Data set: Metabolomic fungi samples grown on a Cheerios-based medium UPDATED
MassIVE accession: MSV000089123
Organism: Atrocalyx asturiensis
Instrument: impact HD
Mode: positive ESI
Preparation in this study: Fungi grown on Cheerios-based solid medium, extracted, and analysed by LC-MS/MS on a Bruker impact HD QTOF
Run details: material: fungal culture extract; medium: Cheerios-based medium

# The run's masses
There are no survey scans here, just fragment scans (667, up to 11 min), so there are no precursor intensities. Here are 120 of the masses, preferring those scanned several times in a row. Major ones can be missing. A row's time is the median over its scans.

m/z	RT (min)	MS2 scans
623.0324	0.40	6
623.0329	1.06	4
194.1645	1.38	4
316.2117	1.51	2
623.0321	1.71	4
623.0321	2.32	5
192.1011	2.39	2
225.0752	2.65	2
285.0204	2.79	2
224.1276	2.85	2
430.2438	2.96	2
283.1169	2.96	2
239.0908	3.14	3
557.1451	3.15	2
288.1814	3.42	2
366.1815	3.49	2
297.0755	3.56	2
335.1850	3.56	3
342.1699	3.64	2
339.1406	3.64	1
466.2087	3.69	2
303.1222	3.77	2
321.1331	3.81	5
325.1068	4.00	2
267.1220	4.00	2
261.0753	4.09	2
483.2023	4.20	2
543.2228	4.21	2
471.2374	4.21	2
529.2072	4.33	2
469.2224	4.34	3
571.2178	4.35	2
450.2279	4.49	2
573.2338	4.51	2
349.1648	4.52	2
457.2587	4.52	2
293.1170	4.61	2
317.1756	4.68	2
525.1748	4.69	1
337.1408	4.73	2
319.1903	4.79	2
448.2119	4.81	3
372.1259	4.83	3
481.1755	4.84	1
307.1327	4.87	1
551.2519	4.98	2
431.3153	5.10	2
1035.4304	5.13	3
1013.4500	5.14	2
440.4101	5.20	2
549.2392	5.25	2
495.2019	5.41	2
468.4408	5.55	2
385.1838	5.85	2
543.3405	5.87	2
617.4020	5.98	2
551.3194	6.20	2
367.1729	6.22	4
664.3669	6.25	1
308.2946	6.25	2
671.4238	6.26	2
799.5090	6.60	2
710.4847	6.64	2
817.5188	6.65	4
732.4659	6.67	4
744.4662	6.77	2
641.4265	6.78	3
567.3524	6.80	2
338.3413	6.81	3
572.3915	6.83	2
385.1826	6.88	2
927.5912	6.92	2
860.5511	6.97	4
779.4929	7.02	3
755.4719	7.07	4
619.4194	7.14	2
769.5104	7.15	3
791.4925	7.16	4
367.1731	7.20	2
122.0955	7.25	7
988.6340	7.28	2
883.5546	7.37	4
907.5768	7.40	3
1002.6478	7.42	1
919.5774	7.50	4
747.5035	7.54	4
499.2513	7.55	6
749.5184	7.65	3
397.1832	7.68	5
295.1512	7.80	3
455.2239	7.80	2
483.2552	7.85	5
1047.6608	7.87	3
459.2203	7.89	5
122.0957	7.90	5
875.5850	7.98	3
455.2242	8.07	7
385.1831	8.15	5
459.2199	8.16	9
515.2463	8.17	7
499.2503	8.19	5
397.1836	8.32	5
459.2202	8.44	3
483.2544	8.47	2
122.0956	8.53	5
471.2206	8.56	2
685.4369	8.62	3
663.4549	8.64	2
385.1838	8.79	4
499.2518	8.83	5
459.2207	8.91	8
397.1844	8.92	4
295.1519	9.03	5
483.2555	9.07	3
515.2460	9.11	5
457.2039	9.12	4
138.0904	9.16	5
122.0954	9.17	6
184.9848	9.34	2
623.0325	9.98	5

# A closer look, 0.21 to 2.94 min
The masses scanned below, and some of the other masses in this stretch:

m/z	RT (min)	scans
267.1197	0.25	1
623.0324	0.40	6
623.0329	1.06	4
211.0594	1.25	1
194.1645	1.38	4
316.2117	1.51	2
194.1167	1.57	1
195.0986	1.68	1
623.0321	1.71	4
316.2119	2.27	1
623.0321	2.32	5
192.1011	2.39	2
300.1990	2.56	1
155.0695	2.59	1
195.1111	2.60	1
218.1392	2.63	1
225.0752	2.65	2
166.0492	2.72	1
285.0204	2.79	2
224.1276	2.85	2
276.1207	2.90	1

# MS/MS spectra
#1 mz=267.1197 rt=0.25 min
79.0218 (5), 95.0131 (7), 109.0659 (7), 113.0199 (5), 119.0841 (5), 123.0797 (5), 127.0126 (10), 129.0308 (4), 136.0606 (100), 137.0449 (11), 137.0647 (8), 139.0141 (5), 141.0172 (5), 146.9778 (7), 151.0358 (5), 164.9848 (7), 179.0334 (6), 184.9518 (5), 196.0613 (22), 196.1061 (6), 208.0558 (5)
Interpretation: Likely formula C10H14N6O3 ([M+H]+, ion C10H15N6O3+).
Chance of each structure for C10H14N6O3 [M+H]+:
2-(aminomethyl)-5-(6-aminopurin-9-yl)oxolane-3,4-diol, NCC1OC(n2cnc3c(N)ncnc32)C(O)C1O (9%)
2'-Amino-2'-deoxyadenosine, Nc1ncnc2c1ncn2C1OC(CO)C(O)C1N (7%)
3'-Amino-3'-deoxyadenosine, Nc1ncnc2c1ncn2C1OC(CO)C(N)C1O (6%)
other (78%)
Fragment ions:
196.1061 C9H14N3O2+ loss of CHN3O
196.0613 C10H6N5+
139.0141 C5H3N2O3+
137.0449 C5H5N4O+
136.0606 C5H6N5+
127.0126 C4H3N2O3+
95.0131 C5H3O2+

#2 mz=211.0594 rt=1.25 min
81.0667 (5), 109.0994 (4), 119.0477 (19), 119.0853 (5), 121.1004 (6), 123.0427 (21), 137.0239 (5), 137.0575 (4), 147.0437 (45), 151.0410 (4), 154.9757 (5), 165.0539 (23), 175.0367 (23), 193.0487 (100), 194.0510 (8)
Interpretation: Likely formula C10H10O5 ([M+H]+, ion C10H11O5+).
Fragment ions:
193.0487 C10H9O4+ loss of H2O
175.0367 C10H7O3+ loss of 2 H2O
165.0539 C9H9O3+ loss of CH2O2
147.0437 C9H7O2+ loss of CH2O2 + H2O
119.0477 C8H7O+ loss of C2H4O4

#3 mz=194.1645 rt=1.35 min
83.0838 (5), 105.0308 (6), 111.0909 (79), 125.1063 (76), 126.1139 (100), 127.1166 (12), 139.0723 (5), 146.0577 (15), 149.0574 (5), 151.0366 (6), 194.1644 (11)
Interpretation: Ion formula C11H20N3+; adduct and structure open.
Fragment ions:
194.1644 C11H20N3+ (precursor)
125.1063 C7H13N2+ loss of C4H7N
111.0909 C6H11N2+ loss of C5H9N
83.0838 C6H11+

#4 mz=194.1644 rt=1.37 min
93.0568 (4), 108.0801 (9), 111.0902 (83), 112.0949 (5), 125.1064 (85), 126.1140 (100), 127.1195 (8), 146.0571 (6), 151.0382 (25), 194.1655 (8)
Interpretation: Ion formula C11H20N3+; adduct and structure open.
Fragment ions:
194.1655 C11H20N3+ (precursor)
125.1064 C7H13N2+ loss of C4H7N
111.0902 C6H11N2+ loss of C5H9N
108.0801 C7H10N+ loss of C4H10N2

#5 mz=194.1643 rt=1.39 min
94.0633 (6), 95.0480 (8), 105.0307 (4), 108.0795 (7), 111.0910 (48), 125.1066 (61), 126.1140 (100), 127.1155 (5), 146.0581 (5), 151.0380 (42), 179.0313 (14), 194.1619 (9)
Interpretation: Ion formula C11H20N3+; adduct and structure open.
Fragment ions:
194.1619 C11H20N3+ (precursor)
125.1066 C7H13N2+ loss of C4H7N
111.0910 C6H11N2+ loss of C5H9N
108.0795 C7H10N+ loss of C4H10N2
94.0633 C6H8N+

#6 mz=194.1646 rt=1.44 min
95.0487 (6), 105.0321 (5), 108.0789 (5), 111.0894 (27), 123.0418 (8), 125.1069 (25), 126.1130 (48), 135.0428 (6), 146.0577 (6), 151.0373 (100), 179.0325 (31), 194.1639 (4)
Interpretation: Ion formula C11H20N3+; adduct and structure open. A better scan would help confirm this. Some main peaks are unassigned, so the spectrum may be mixed.

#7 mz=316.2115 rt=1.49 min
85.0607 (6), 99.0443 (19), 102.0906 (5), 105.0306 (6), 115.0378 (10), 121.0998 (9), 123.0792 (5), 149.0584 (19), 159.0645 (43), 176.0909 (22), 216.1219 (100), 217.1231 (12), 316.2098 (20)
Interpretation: Likely formula C16H29NO5 ([M+H]+, ion C16H30NO5+).
Chance of each structure for C16H29NO5 [M+H]+:
COC(=O)CCC(=O)OCCN1C(C)(C)CC(O)CC1(C)C (63%)
C=C(CC(=O)OC)OOCCN1C(C)(C)CC(O)CC1(C)C (6%)
COC(=O)CCC(=O)OCCN1C(C)(C)CCC(O)C1(C)C (3%)
other (28%)
Fragment ions:
316.2098 C16H30NO5+ (precursor)
216.1219 C10H18NO4+
176.0909 C7H14NO4+
159.0645 C7H11O4+
149.0584 C9H9O2+
123.0792 C8H11O+
121.0998 C9H13+
115.0378 C5H7O3+
102.0906 C5H12NO+
99.0443 C5H7O2+

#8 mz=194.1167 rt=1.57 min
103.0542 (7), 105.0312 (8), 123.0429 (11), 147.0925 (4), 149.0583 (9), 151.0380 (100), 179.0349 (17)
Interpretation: Ion formula probably C11H16NO2+. Some main peaks are unassigned, so the spectrum may be mixed.

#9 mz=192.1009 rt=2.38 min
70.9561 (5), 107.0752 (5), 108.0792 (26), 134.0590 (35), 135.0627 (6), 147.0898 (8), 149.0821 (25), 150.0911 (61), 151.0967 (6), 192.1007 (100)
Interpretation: Ion formula C11H14NO2+; adduct and structure open. Class: Pyridines and derivatives.
Fragment ions:
192.1007 C11H14NO2+ (precursor)
150.0911 C9H12NO+ loss of C2H2O
149.0821 C9H11NO+•
134.0590 C8H8NO+ loss of C3H6O
108.0792 C7H10N+ loss of C4H4O2

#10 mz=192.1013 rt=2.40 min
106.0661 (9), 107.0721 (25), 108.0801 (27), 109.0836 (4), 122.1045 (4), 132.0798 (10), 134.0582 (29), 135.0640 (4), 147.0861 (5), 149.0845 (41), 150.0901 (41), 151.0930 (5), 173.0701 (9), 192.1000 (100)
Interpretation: Ion formula C11H14NO2+; adduct and structure open. Class: Pyridines and derivatives.
Fragment ions:
192.1000 C11H14NO2+ (precursor)
150.0901 C9H12NO+ loss of C2H2O
134.0582 C8H8NO+ loss of C3H6O
132.0798 C9H10N+ loss of C2H4O2
108.0801 C7H10N+ loss of C4H4O2
107.0721 C7H9N+•

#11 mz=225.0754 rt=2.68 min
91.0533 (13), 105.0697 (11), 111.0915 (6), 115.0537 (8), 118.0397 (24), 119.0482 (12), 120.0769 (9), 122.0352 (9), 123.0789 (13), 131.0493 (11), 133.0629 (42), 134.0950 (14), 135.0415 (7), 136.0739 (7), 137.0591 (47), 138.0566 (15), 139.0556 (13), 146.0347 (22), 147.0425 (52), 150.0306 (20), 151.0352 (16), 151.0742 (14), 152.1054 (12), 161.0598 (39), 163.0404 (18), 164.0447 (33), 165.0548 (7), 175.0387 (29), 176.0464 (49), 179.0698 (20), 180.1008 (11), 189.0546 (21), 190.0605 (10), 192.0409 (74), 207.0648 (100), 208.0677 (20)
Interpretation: Likely formula C11H12O5 ([M+H]+, ion C11H13O5+).
Chance of each structure for C11H12O5 [M+H]+:
COc1c(O)cc2c(c1O)C(=O)OC(C)C2 (10%)
COc1cc(O)cc2c1C(=O)CC(O)C2O (in silico) (10%)
other (80%)
Fragment ions:
207.0648 C11H11O4+ loss of H2O
192.0409 C10H8O4+•
189.0546 C11H9O3+ loss of 2 H2O
179.0698 C10H11O3+ loss of CH2O2
176.0464 C10H8O3+•
175.0387 C10H7O3+
165.0548 C9H9O3+ loss of C2H4O2
164.0447 C9H8O3+•
161.0598 C10H9O2+ loss of CH2O2 + H2O
151.0742 C9H11O2+ loss of C2H2O3
150.0306 C8H6O3+•
147.0425 C9H7O2+ loss of C2H6O3
146.0347 C9H6O2+•
137.0591 C8H9O2+ loss of C3H4O3
133.0629 C9H9O+ loss of C2H4O4
131.0493 C9H7O+ loss of C2H6O4
123.0789 C8H11O+
119.0482 C8H7O+
118.0397 C8H6O+•
115.0537 C9H7+
105.0697 C8H9+
91.0533 C7H7+

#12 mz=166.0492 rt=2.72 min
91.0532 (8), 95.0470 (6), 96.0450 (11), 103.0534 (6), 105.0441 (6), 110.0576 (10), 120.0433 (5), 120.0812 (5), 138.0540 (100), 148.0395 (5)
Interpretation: Ion formula C8H8NO3+; adduct and structure open.
Fragment ions:
148.0395 C8H6NO2+ loss of H2O
138.0540 C7H8NO2+ loss of CO
120.0433 C7H6NO+ loss of CH2O2
96.0450 C5H6NO+ loss of C3H2O2
91.0532 C7H7+ loss of CHNO3

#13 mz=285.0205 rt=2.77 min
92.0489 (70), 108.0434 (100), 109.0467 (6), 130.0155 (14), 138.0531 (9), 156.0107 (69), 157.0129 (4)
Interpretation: [M+H]+, C10H9ClN4O2S, Nc1ccc(S(=O)(=O)Nc2ccc(Cl)nn2)cc1, Sulfachloropyridazine [level 2].
Fragment ions:
156.0107 C6H6NO2S+ (piece *S(=O)(=O)c1ccc(N)cc1)
130.0155 C4H5ClN3+ (piece *Nc1ccc(Cl)nn1)
108.0434 C6H6NO+
92.0489 C6H6N+ (piece *c1ccc(N)cc1)

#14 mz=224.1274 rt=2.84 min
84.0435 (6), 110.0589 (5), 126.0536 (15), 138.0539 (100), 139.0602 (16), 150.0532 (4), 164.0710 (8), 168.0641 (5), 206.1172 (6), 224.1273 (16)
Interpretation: Ion formula C12H18NO3+; adduct and structure open.
Fragment ions:
224.1273 C12H18NO3+ (precursor)
206.1172 C12H16NO2+ loss of H2O
168.0641 C8H10NO3+ loss of C4H8
150.0532 C8H8NO2+ loss of C4H10O
138.0539 C7H8NO2+ loss of C5H10O
126.0536 C6H8NO2+ loss of C6H10O
110.0589 C6H8NO+
84.0435 C4H6NO+

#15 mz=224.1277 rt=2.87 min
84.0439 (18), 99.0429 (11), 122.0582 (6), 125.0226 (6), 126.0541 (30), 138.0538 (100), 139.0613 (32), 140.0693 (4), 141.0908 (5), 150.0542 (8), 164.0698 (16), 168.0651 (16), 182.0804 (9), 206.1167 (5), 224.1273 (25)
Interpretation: Ion formula C12H18NO3+; adduct and structure open.
Fragment ions:
224.1273 C12H18NO3+ (precursor)
206.1167 C12H16NO2+ loss of H2O
182.0804 C9H12NO3+ loss of C3H6
168.0651 C8H10NO3+ loss of C4H8
164.0698 C9H10NO2+ loss of C3H8O
150.0542 C8H8NO2+ loss of C4H10O
141.0908 C8H13O2+ loss of C4H5NO
140.0693 C7H10NO2+ loss of C5H8O
139.0613 C7H9NO2+•
138.0538 C7H8NO2+ loss of C5H10O
126.0541 C6H8NO2+ loss of C6H10O
125.0226 C6H5O3+ loss of C6H13N
122.0582 C7H8NO+
99.0429 C5H7O2+
84.0439 C4H6NO+

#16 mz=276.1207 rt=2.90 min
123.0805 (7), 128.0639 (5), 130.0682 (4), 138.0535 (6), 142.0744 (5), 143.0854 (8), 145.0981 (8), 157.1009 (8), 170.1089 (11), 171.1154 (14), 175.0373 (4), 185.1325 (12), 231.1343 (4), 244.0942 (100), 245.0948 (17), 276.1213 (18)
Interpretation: Ion formula probably C13H19NNaO4+.
Fragment ions:
276.1213 C13H19NNaO4+ (precursor)
244.0942 C12H15NNaO3+ loss of CH4O
175.0373 C10H7O3+
157.1009 C12H13+
143.0854 C11H11+
138.0535 C7H8NO2+
123.0805 C8H11O+

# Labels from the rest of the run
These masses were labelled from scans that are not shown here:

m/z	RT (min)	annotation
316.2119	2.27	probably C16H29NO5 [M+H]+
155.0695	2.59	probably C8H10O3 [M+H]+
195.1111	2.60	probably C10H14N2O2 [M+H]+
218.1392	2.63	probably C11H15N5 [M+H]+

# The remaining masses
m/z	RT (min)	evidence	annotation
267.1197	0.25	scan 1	probably C10H14N6O3 [M+H]+
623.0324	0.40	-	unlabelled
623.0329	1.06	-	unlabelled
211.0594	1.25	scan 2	probably C10H10O5 [M+H]+
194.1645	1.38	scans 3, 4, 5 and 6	C11H20N3+
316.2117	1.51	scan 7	probably C16H29NO5 [M+H]+
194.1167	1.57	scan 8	tentatively C11H16NO2+ (the spectrum may be mixed)
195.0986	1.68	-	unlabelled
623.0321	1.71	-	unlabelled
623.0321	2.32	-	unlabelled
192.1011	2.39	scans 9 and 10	C11H14NO2+
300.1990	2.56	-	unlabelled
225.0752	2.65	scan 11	probably C11H12O5 [M+H]+
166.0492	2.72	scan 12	C8H8NO3+
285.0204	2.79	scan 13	putatively Sulfachloropyridazine, C10H9ClN4O2S [M+H]+, often an added standard
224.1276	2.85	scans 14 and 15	C12H18NO3+
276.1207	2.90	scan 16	tentatively C13H19NNaO4+